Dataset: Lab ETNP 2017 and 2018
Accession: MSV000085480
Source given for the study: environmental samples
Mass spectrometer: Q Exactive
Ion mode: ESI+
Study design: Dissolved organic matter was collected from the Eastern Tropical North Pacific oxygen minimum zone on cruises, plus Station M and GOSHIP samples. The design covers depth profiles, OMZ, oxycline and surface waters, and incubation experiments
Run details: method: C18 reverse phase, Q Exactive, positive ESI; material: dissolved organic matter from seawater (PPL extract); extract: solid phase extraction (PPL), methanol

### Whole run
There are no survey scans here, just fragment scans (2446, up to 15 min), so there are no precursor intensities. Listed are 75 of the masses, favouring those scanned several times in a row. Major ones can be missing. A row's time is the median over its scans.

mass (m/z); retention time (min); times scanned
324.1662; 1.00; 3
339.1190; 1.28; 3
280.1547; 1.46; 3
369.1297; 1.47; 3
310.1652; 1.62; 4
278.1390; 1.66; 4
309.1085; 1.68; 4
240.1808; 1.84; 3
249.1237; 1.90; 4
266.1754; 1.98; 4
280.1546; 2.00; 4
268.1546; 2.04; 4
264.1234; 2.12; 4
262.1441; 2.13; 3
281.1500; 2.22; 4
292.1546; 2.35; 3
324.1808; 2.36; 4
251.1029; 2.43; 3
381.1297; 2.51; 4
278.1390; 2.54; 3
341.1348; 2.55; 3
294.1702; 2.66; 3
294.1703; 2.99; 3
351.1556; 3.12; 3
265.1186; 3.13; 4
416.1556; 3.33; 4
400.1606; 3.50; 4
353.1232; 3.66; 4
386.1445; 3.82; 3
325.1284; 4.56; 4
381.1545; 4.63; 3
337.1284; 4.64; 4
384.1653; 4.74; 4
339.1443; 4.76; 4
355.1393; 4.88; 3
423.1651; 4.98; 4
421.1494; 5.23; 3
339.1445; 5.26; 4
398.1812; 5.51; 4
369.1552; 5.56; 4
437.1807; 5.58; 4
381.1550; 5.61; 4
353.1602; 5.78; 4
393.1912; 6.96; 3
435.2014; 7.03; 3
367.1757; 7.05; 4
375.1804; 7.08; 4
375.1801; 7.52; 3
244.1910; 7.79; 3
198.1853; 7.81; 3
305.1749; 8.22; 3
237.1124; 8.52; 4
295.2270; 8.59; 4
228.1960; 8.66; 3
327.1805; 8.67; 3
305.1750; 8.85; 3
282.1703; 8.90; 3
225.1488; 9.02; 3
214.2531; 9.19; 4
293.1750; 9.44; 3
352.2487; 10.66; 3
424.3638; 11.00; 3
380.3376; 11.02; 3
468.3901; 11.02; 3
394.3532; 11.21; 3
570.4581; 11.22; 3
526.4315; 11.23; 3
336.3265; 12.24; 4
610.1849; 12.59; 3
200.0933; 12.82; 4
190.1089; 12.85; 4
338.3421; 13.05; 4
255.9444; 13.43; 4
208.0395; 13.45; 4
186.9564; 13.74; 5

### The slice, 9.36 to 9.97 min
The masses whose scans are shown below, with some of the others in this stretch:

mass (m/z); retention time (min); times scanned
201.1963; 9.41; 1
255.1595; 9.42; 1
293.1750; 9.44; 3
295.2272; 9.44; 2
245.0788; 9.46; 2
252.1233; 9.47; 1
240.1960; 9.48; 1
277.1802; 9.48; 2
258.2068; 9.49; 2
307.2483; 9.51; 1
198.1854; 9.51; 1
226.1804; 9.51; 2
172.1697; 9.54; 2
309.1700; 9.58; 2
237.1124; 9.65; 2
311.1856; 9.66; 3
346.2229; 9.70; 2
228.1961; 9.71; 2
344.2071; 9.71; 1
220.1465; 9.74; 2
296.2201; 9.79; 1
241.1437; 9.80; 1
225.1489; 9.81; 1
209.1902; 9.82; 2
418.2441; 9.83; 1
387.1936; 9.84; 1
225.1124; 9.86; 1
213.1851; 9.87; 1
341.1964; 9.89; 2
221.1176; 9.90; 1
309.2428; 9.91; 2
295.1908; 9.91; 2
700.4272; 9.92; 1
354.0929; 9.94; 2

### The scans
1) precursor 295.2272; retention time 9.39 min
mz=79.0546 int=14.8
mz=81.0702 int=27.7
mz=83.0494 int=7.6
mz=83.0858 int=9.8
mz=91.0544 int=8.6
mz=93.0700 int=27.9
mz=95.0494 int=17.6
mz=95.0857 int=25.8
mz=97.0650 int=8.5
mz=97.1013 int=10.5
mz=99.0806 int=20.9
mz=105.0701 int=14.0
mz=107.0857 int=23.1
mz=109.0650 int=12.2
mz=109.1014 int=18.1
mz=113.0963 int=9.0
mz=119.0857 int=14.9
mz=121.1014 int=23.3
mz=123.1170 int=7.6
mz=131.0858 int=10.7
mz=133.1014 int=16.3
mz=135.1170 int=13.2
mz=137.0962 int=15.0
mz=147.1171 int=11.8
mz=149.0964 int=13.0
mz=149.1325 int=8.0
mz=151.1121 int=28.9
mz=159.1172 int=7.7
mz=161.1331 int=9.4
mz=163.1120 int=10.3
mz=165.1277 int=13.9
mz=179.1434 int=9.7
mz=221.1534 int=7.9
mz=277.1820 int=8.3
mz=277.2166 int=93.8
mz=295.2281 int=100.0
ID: Ion formula C18H31O3+; adduct and structure open. (p = 1.00).
Peak formulas, by exact mass:
  79.0546 = C6H7+
  81.0702 = C6H9+
  83.0494 = C5H7O+
  83.0858 = C6H11+
  91.0544 = C7H7+
  93.0700 = C7H9+
  95.0494 = C6H7O+
  95.0857 = C7H11+
  97.0650 = C6H9O+ (loss of C12H22O2)
  97.1013 = C7H13+ (loss of C11H18O3)
  99.0806 = C6H11O+ (loss of C12H20O2)
  105.0701 = C8H9+ (loss of C10H22O3)
  107.0857 = C8H11+ (loss of C10H20O3)
  109.0650 = C7H9O+ (loss of C11H22O2)
  109.1014 = C8H13+ (loss of C10H18O3)
  113.0963 = C7H13O+ (loss of C11H18O2)
  119.0857 = C9H11+ (loss of C9H20O3)
  121.1014 = C9H13+ (loss of C9H18O3)
  123.1170 = C9H15+ (loss of C9H16O3)
  131.0858 = C10H11+
  133.1014 = C10H13+ (loss of C8H18O3)
  135.1170 = C10H15+ (loss of C8H16O3)
  137.0962 = C9H13O+ (loss of C9H18O2)
  147.1171 = C11H15+ (loss of C7H16O3)
  149.0964 = C10H13O+ (loss of C8H18O2)
  149.1325 = C11H17+ (loss of C7H14O3)
  151.1121 = C10H15O+ (loss of C8H16O2)
  159.1172 = C12H15+
  161.1331 = C12H17+ (loss of C6H14O3)
  163.1120 = C11H15O+ (loss of C7H16O2)
  165.1277 = C11H17O+ (loss of C7H14O2)
  179.1434 = C12H19O+ (loss of C6H12O2)
  221.1534 = C14H21O2+ (loss of C4H10O)
  277.2166 = C18H29O2+ (loss of H2O)
  295.2281 = C18H31O3+ precursor

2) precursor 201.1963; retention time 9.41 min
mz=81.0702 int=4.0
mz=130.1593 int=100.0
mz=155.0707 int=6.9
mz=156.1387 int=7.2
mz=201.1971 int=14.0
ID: C11H25N2O+; most likely C11H24N2O as [M+H]+. No structure assigned. (p = 0.85).
Peak formulas, by exact mass:
  81.0702 = C6H9+
  130.1593 = C8H20N+ (loss of C3H5NO)
  156.1387 = C9H18NO+ (loss of C2H7N)
  201.1971 = C11H25N2O+ precursor

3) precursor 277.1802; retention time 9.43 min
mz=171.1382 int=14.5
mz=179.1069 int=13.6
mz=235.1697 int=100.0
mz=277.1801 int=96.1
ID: Ion formula C17H25O3+; adduct and structure open. (p = 0.99).
Peak formulas, by exact mass:
  171.1382 = C10H19O2+ (loss of C7H6O)
  179.1069 = C11H15O2+ (loss of C6H10O)
  235.1697 = C15H23O2+ (loss of C2H2O)
  277.1801 = C17H25O3+ precursor

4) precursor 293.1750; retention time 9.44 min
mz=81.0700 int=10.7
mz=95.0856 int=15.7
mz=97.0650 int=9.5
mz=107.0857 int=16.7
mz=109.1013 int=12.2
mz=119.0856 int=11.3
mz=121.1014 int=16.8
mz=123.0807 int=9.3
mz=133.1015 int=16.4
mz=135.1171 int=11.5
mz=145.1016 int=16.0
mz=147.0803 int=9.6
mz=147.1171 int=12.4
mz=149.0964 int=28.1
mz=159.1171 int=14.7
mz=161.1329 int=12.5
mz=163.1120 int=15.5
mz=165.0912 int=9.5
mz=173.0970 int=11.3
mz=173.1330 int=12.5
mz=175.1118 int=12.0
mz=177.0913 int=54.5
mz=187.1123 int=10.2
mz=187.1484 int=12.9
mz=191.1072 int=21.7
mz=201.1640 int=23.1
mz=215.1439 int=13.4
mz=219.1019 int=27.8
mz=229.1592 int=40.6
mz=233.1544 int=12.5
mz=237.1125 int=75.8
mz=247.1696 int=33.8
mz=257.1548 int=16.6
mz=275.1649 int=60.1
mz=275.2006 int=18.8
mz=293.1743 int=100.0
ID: Ion formula C17H25O4+; adduct and structure open. (p = 1.00).
Peak formulas, by exact mass:
  81.0700 = C6H9+
  95.0856 = C7H11+ (loss of C10H14O4)
  97.0650 = C6H9O+ (loss of C11H16O3)
  107.0857 = C8H11+ (loss of C9H14O4)
  109.1013 = C8H13+ (loss of C9H12O4)
  119.0856 = C9H11+ (loss of C8H14O4)
  121.1014 = C9H13+ (loss of C8H12O4)
  123.0807 = C8H11O+ (loss of C9H14O3)
  133.1015 = C10H13+ (loss of C7H12O4)
  135.1171 = C10H15+ (loss of C7H10O4)
  145.1016 = C11H13+ (loss of C6H12O4)
  147.0803 = C10H11O+ (loss of C7H14O3)
  147.1171 = C11H15+ (loss of C6H10O4)
  149.0964 = C10H13O+ (loss of C7H12O3)
  159.1171 = C12H15+ (loss of C5H10O4)
  161.1329 = C12H17+ (loss of C5H8O4)
  163.1120 = C11H15O+ (loss of C6H10O3)
  165.0912 = C10H13O2+ (loss of C7H12O2)
  173.0970 = C12H13O+ (loss of C5H12O3)
  173.1330 = C13H17+ (loss of C4H8O4)
  175.1118 = C12H15O+ (loss of C5H10O3)
  177.0913 = C11H13O2+ (loss of C6H12O2)
  187.1123 = C13H15O+ (loss of C4H10O3)
  187.1484 = C14H19+ (loss of C3H6O4)
  191.1072 = C12H15O2+ (loss of C5H10O2)
  201.1640 = C15H21+ (loss of C2H4O4)
  215.1439 = C15H19O+ (loss of C2H6O3)
  219.1019 = C13H15O3+ (loss of C4H10O)
  229.1592 = C16H21O+ (loss of CH2O2 + H2O)
  233.1544 = C15H21O2+ (loss of C2H4O2)
  237.1125 = C13H17O4+ (loss of C4H8)
  247.1696 = C16H23O2+ (loss of CH2O2)
  257.1548 = C17H21O2+ (loss of 2 H2O)
  275.1649 = C17H23O3+ (loss of H2O)
  293.1743 = C17H25O4+ precursor

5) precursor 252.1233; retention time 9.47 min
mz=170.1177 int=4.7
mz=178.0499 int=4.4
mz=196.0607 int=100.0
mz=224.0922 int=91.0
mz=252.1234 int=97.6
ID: Ion formula C13H18NO4+; adduct and structure open. (p = 1.00). Class: Pyridines and derivatives.
Peak formulas, by exact mass:
  170.1177 = C9H16NO2+ (loss of C4H2O2)
  178.0499 = C9H8NO3+ (loss of C4H10O)
  196.0607 = C9H10NO4+ (loss of C4H8)
  224.0922 = C11H14NO4+ (loss of C2H4)
  252.1234 = C13H18NO4+ precursor

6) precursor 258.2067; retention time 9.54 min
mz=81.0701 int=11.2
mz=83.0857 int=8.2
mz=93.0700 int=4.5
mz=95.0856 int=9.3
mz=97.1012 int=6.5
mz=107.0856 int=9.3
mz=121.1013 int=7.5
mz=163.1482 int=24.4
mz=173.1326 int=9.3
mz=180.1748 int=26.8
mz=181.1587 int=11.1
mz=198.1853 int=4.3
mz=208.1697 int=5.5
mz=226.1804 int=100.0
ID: Ion formula C14H28NO3+; adduct and structure open. (p = 1.00). Class: Fatty Acyls.
Peak formulas, by exact mass:
  81.0701 = C6H9+ (loss of C8H19NO3)
  83.0857 = C6H11+ (loss of C8H17NO3)
  93.0700 = C7H9+
  95.0856 = C7H11+ (loss of C7H17NO3)
  97.1012 = C7H13+ (loss of C7H15NO3)
  107.0856 = C8H11+
  121.1013 = C9H13+
  163.1482 = C12H19+
  173.1326 = C13H17+
  180.1748 = C12H22N+ (loss of C2H6O3)
  181.1587 = C12H21O+ (loss of C2H7NO2)
  198.1853 = C12H24NO+ (loss of C2H4O2)
  208.1697 = C13H22NO+
  226.1804 = C13H24NO2+ (loss of CH4O)

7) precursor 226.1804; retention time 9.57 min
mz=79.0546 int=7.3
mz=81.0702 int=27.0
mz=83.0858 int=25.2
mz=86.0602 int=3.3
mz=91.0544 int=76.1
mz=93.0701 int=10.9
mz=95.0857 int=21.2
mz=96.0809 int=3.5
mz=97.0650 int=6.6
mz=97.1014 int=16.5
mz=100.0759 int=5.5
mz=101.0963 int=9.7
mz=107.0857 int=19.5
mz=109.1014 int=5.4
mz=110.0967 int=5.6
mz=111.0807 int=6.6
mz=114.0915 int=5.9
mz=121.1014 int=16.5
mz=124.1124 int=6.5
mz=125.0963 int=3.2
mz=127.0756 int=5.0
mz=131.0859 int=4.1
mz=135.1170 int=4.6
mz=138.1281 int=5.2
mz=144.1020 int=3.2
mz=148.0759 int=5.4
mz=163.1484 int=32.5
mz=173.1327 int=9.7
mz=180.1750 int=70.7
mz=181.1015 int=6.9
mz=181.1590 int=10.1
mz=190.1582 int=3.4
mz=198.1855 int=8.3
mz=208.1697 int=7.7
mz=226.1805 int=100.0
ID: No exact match. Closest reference: Brassylic acid, O=C(O)CCCCCCCCCCCC(=O)O ([M+H-H2O]+ 227.1642), shifted by -0.9840 (+HN -O). Ion formula C13H24NO2+. The link is tentative.
Peak formulas, by exact mass:
  79.0546 = C6H7+ (loss of C7H17NO2)
  81.0702 = C6H9+ (loss of C7H15NO2)
  83.0858 = C6H11+ (loss of C7H13NO2)
  91.0544 = C7H7+
  93.0701 = C7H9+ (loss of C6H15NO2)
  95.0857 = C7H11+ (loss of C6H13NO2)
  96.0809 = C6H10N+ (loss of C7H14O2)
  97.0650 = C6H9O+ (loss of C7H15NO)
  97.1014 = C7H13+ (loss of C6H11NO2)
  100.0759 = C5H10NO+ (loss of C8H14O)
  107.0857 = C8H11+ (loss of C5H13NO2)
  109.1014 = C8H13+ (loss of C5H11NO2)
  110.0967 = C7H12N+ (loss of C6H12O2)
  111.0807 = C7H11O+ (loss of C6H13NO)
  114.0915 = C6H12NO+ (loss of C7H12O)
  121.1014 = C9H13+ (loss of C4H11NO2)
  124.1124 = C8H14N+ (loss of C5H10O2)
  125.0963 = C8H13O+ (loss of C5H11NO)
  131.0859 = C10H11+
  135.1170 = C10H15+ (loss of C3H9NO2)
  138.1281 = C9H16N+ (loss of C4H8O2)
  163.1484 = C12H19+ (loss of CH5NO2)
  173.1327 = C13H17+ (loss of 2 H2O + NH3)
  180.1750 = C12H22N+ (loss of CH2O2)
  181.1590 = C12H21O+ (loss of CH3NO)
  208.1697 = C13H22NO+ (loss of H2O)
  226.1805 = C13H24NO2+ precursor

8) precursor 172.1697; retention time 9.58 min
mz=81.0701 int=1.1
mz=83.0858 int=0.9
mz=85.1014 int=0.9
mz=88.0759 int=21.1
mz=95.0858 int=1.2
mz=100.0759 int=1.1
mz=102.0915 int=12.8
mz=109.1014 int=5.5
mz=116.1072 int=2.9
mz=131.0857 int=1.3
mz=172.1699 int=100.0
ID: C10H22NO+; most likely C10H21NO as [M+H]+. No structure assigned. (p = 0.99).
Structure candidates for C10H21NO [M+H]+, most likely first:
  Decanamide, CCCCCCCCCC(N)=O: 20%
  something else: 80%
Peak formulas, by exact mass:
  81.0701 = C6H9+
  83.0858 = C6H11+ (loss of C4H11NO)
  85.1014 = C6H13+ (loss of C4H9NO)
  88.0759 = C4H10NO+ (loss of C6H12)
  95.0858 = C7H11+
  100.0759 = C5H10NO+ (loss of C5H12)
  102.0915 = C5H12NO+ (loss of C5H10)
  109.1014 = C8H13+
  116.1072 = C6H14NO+ (loss of C4H8)
  172.1699 = C10H22NO+ precursor

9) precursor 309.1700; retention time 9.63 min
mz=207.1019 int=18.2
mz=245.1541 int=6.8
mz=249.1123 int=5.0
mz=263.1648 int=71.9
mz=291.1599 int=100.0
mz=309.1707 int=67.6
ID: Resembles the [M+H]+ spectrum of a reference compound (CC(C(=O)O)=C1CCC2(C)CCC(O)C(C)C2C1=O, m/z 267.1591); the precursor differs by +C2H2O. So [M+H]+ of C17H24O5. The scaffold is a hypothesis.
Peak formulas, by exact mass:
  245.1541 = C16H21O2+ (loss of CH2O2 + H2O)
  263.1648 = C16H23O3+ (loss of CH2O2)
  291.1599 = C17H23O4+ (loss of H2O)
  309.1707 = C17H25O5+ precursor

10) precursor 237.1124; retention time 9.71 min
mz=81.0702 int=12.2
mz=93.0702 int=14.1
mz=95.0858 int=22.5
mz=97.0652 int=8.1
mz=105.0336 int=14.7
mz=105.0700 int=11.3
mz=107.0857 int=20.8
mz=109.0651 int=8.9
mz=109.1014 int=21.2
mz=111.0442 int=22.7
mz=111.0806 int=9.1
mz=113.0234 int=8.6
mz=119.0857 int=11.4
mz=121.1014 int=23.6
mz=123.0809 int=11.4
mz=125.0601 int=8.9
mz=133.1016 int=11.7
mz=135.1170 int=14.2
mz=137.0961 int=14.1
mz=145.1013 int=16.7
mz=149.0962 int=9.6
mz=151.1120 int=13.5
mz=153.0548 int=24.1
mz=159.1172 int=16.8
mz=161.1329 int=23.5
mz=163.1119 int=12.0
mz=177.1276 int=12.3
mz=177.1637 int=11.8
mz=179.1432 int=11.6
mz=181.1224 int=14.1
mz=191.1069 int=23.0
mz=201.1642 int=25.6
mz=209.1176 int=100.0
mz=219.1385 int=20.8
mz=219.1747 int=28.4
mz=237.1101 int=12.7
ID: Ion formula C13H17O4+; adduct and structure open. (p = 0.99).
Structure candidates for C13H16O4 [M+H]+, most likely first:
  CC1(C)CC(=O)C2=C(C1)OC1OC(=O)CC21C: 11%
  CC1(C)CC(=O)C2=C(C1)OC1(CCC(=O)O1)C2: 6%
  something else: 83%
Peak formulas, by exact mass:
  81.0702 = C6H9+ (loss of C7H8O4)
  93.0702 = C7H9+ (loss of C6H8O4)
  95.0858 = C7H11+ (loss of C6H6O4)
  97.0652 = C6H9O+ (loss of C7H8O3)
  105.0336 = C7H5O+ (loss of C6H12O3)
  105.0700 = C8H9+ (loss of C5H8O4)
  107.0857 = C8H11+ (loss of C5H6O4)
  109.0651 = C7H9O+ (loss of C6H8O3)
  109.1014 = C8H13+ (loss of C5H4O4)
  111.0442 = C6H7O2+ (loss of C7H10O2)
  111.0806 = C7H11O+ (loss of C6H6O3)
  113.0234 = C5H5O3+ (loss of C8H12O)
  119.0857 = C9H11+ (loss of C4H6O4)
  121.1014 = C9H13+ (loss of C4H4O4)
  123.0809 = C8H11O+ (loss of C5H6O3)
  125.0601 = C7H9O2+ (loss of C6H8O2)
  133.1016 = C10H13+ (loss of C3H4O4)
  135.1170 = C10H15+ (loss of C3H2O4)
  137.0961 = C9H13O+ (loss of C4H4O3)
  145.1013 = C11H13+ (loss of C2H4O4)
  149.0962 = C10H13O+ (loss of C3H4O3)
  151.1120 = C10H15O+ (loss of C3H2O3)
  153.0548 = C8H9O3+ (loss of C5H8O)
  159.1172 = C12H15+ (loss of CH2O4)
  163.1119 = C11H15O+ (loss of C2H2O3)
  181.1224 = C11H17O2+ (loss of C2O2)
  191.1069 = C12H15O2+ (loss of CH2O2)
  209.1176 = C12H17O3+ (loss of CO)
  237.1101 = C13H17O4+ precursor

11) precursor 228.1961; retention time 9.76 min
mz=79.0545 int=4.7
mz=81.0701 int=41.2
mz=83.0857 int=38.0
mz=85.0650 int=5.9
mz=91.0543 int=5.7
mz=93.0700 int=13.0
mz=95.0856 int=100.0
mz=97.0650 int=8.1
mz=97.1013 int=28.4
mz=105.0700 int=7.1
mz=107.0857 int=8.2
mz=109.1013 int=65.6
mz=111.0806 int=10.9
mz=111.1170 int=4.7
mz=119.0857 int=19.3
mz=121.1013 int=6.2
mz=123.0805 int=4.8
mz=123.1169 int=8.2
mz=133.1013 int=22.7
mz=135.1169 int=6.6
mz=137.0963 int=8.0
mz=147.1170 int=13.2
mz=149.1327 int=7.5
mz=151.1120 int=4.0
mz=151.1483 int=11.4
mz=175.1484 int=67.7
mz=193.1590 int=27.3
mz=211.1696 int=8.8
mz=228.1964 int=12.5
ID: Ion formula C13H26NO2+; adduct and structure open. (p = 1.00). Class: Fatty Acyls.
Peak formulas, by exact mass:
  79.0545 = C6H7+
  81.0701 = C6H9+ (loss of C7H17NO2)
  83.0857 = C6H11+ (loss of C7H15NO2)
  85.0650 = C5H9O+ (loss of C8H17NO)
  91.0543 = C7H7+
  93.0700 = C7H9+
  95.0856 = C7H11+ (loss of C6H15NO2)
  97.0650 = C6H9O+ (loss of C7H17NO)
  97.1013 = C7H13+ (loss of C6H13NO2)
  105.0700 = C8H9+
  107.0857 = C8H11+
  109.1013 = C8H13+ (loss of C5H13NO2)
  111.0806 = C7H11O+ (loss of C6H15NO)
  111.1170 = C8H15+ (loss of C5H11NO2)
  119.0857 = C9H11+
  121.1013 = C9H13+
  123.0805 = C8H11O+
  123.1169 = C9H15+ (loss of C4H11NO2)
  133.1013 = C10H13+
  135.1169 = C10H15+
  147.1170 = C11H15+
  149.1327 = C11H17+
  151.1120 = C10H15O+
  151.1483 = C11H19+ (loss of C2H7NO2)
  175.1484 = C13H19+ (loss of 2 H2O + NH3)
  193.1590 = C13H21O+ (loss of H2O + NH3)
  211.1696 = C13H23O2+ (loss of NH3)
  228.1964 = C13H26NO2+ precursor

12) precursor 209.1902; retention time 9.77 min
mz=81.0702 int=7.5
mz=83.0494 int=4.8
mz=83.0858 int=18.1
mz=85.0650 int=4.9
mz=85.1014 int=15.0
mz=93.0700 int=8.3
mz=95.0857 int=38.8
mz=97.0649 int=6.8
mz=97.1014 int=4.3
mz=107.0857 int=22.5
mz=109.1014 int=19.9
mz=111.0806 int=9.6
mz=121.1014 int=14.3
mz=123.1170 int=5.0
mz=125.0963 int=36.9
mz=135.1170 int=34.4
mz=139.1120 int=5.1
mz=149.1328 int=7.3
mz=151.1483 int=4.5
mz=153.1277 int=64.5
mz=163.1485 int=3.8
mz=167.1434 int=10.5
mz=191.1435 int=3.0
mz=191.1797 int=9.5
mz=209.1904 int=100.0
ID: Ion formula C14H25O+; adduct and structure open. (p = 1.00).
Peak formulas, by exact mass:
  81.0702 = C6H9+ (loss of C8H16O)
  83.0494 = C5H7O+ (loss of C9H18)
  83.0858 = C6H11+ (loss of C8H14O)
  85.0650 = C5H9O+ (loss of C9H16)
  85.1014 = C6H13+ (loss of C8H12O)
  93.0700 = C7H9+ (loss of C7H16O)
  95.0857 = C7H11+ (loss of C7H14O)
  97.0649 = C6H9O+ (loss of C8H16)
  97.1014 = C7H13+ (loss of C7H12O)
  107.0857 = C8H11+ (loss of C6H14O)
  109.1014 = C8H13+ (loss of C6H12O)
  111.0806 = C7H11O+ (loss of C7H14)
  121.1014 = C9H13+ (loss of C5H12O)
  123.1170 = C9H15+ (loss of C5H10O)
  125.0963 = C8H13O+ (loss of C6H12)
  135.1170 = C10H15+ (loss of C4H10O)
  139.1120 = C9H15O+ (loss of C5H10)
  149.1328 = C11H17+ (loss of C3H8O)
  151.1483 = C11H19+ (loss of C3H6O)
  153.1277 = C10H17O+ (loss of C4H8)
  163.1485 = C12H19+ (loss of C2H6O)
  167.1434 = C11H19O+ (loss of C3H6)
  191.1797 = C14H23+ (loss of H2O)
  209.1904 = C14H25O+ precursor

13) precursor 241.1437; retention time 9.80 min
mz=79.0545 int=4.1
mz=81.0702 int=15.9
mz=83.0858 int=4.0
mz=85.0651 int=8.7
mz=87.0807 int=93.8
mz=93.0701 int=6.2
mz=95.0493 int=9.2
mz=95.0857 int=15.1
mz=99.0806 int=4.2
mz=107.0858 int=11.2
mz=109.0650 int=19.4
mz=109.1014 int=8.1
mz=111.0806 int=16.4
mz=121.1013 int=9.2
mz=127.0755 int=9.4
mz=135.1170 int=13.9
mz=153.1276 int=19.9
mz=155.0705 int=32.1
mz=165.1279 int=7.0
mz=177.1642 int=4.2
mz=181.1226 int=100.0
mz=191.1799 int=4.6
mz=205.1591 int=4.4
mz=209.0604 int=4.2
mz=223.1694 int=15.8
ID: Best ion formula, uncertain: C13H21O4+. (p = 0.83).
Structure candidates for C13H20O4 [M+H]+, most likely first:
  3,3-dimethyl-1,5-dioxacyclotridec-9-ene-6,13-dione, CC1(C)COC(=O)CCC=CCCC(=O)OC1: 10%
  5,5-dimethyl-3,7-dioxabicyclo[7.2.2]tridecane-2,8-dione, CC1(C)COC(=O)C2CCC(CC2)C(=O)OC1: 4%
  something else: 86%
Peak formulas, by exact mass:
  79.0545 = C6H7+ (loss of C7H14O4)
  81.0702 = C6H9+ (loss of C7H12O4)
  83.0858 = C6H11+ (loss of C7H10O4)
  85.0651 = C5H9O+ (loss of C8H12O3)
  87.0807 = C5H11O+ (loss of C8H10O3)
  93.0701 = C7H9+ (loss of C6H12O4)
  95.0493 = C6H7O+ (loss of C7H14O3)
  95.0857 = C7H11+ (loss of C6H10O4)
  99.0806 = C6H11O+ (loss of C7H10O3)
  107.0858 = C8H11+ (loss of C5H10O4)
  109.0650 = C7H9O+ (loss of C6H12O3)
  109.1014 = C8H13+ (loss of C5H8O4)
  111.0806 = C7H11O+ (loss of C6H10O3)
  121.1013 = C9H13+ (loss of C4H8O4)
  127.0755 = C7H11O2+ (loss of C6H10O2)
  135.1170 = C10H15+ (loss of C3H6O4)
  153.1276 = C10H17O+ (loss of C3H4O3)
  155.0705 = C8H11O3+ (loss of C5H10O)
  165.1279 = C11H17O+ (loss of C2H4O3)
  181.1226 = C11H17O2+ (loss of C2H4O2)

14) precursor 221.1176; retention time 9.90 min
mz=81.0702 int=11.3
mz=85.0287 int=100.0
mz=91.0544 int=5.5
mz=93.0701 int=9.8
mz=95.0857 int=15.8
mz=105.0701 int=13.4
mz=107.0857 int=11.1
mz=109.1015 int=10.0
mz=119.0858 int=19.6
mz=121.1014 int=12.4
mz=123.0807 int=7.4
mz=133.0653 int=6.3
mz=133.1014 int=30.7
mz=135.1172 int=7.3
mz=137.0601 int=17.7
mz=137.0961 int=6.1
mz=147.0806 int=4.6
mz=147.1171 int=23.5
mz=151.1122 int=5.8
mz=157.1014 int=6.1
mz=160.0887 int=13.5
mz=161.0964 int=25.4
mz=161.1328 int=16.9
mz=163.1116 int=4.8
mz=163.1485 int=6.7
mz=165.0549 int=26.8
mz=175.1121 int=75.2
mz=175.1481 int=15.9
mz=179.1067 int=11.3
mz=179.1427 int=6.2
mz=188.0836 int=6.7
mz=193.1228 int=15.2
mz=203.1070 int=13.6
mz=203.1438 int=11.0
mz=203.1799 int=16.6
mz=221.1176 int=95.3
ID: Ion formula C13H17O3+; adduct and structure open. (p = 1.00).
Peak formulas, by exact mass:
  81.0702 = C6H9+ (loss of C7H8O3)
  85.0287 = C4H5O2+ (loss of C9H12O)
  91.0544 = C7H7+ (loss of C6H10O3)
  93.0701 = C7H9+ (loss of C6H8O3)
  95.0857 = C7H11+ (loss of C6H6O3)
  105.0701 = C8H9+ (loss of C5H8O3)
  107.0857 = C8H11+ (loss of C5H6O3)
  109.1015 = C8H13+ (loss of C5H4O3)
  119.0858 = C9H11+ (loss of C4H6O3)
  121.1014 = C9H13+ (loss of C4H4O3)
  123.0807 = C8H11O+ (loss of C5H6O2)
  133.0653 = C9H9O+ (loss of C4H8O2)
  133.1014 = C10H13+ (loss of C3H4O3)
  135.1172 = C10H15+ (loss of C3H2O3)
  137.0601 = C8H9O2+ (loss of C5H8O)
  137.0961 = C9H13O+ (loss of C4H4O2)
  147.0806 = C10H11O+ (loss of C3H6O2)
  147.1171 = C11H15+ (loss of C2H2O3)
  151.1122 = C10H15O+ (loss of C3H2O2)
  157.1014 = C12H13+ (loss of CH2O2 + H2O)
  160.0887 = C11H12O+•
  161.0964 = C11H13O+ (loss of C2H4O2)
  163.1116 = C11H15O+ (loss of C2H2O2)
  165.0549 = C9H9O3+ (loss of C4H8)
  175.1121 = C12H15O+ (loss of CH2O2)
  179.1067 = C11H15O2+ (loss of C2H2O)
  193.1228 = C12H17O2+ (loss of CO)
  203.1070 = C13H15O2+ (loss of H2O)
  221.1176 = C13H17O3+ precursor

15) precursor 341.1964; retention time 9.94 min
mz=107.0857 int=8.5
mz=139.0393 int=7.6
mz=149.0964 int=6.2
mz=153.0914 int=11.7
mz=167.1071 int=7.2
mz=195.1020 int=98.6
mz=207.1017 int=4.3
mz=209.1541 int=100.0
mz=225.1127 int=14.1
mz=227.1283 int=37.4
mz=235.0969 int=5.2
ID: C18H29O6+; most likely C18H28O6 as [M+H]+. No structure assigned. (p = 0.91).
Peak formulas, by exact mass:
  107.0857 = C8H11+
  139.0393 = C7H7O3+
  149.0964 = C10H13O+ (loss of C8H16O5)
  153.0914 = C9H13O2+ (loss of C9H16O4)
  167.1071 = C10H15O2+ (loss of C8H14O4)
  195.1020 = C11H15O3+ (loss of C7H14O3)
  207.1017 = C12H15O3+ (loss of C6H14O3)
  209.1541 = C13H21O2+ (loss of C5H8O4)
  225.1127 = C12H17O4+ (loss of C6H12O2)
  227.1283 = C12H19O4+ (loss of C6H10O2)

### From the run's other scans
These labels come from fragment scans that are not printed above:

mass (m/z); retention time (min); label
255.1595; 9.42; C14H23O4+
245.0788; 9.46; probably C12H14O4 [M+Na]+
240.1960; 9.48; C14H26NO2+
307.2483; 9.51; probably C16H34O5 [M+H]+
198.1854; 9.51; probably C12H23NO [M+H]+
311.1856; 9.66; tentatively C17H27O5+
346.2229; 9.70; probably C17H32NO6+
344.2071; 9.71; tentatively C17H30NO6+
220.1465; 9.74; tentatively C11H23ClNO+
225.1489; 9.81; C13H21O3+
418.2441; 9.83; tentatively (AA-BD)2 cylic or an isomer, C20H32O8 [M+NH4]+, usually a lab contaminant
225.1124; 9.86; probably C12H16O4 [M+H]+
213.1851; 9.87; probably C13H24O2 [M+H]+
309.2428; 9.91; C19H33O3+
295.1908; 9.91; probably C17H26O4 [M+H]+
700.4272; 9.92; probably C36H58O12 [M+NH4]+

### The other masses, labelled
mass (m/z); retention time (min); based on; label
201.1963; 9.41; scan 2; probably C11H24N2O [M+H]+
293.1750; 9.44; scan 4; C17H25O4+
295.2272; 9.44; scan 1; C18H31O3+
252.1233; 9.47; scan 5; C13H18NO4+
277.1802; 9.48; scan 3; C17H25O3+
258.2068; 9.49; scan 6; C14H28NO3+
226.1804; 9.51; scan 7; C13H24NO2+
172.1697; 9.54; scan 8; probably C10H21NO [M+H]+
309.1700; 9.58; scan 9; probably C17H24O5 [M+H]+
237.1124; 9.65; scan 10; C13H17O4+
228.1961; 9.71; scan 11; C13H26NO2+
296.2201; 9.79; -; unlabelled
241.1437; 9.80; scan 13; tentatively C13H21O4+
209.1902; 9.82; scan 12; C14H25O+
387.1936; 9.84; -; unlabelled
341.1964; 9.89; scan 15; probably C18H28O6 [M+H]+
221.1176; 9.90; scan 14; C13H17O3+
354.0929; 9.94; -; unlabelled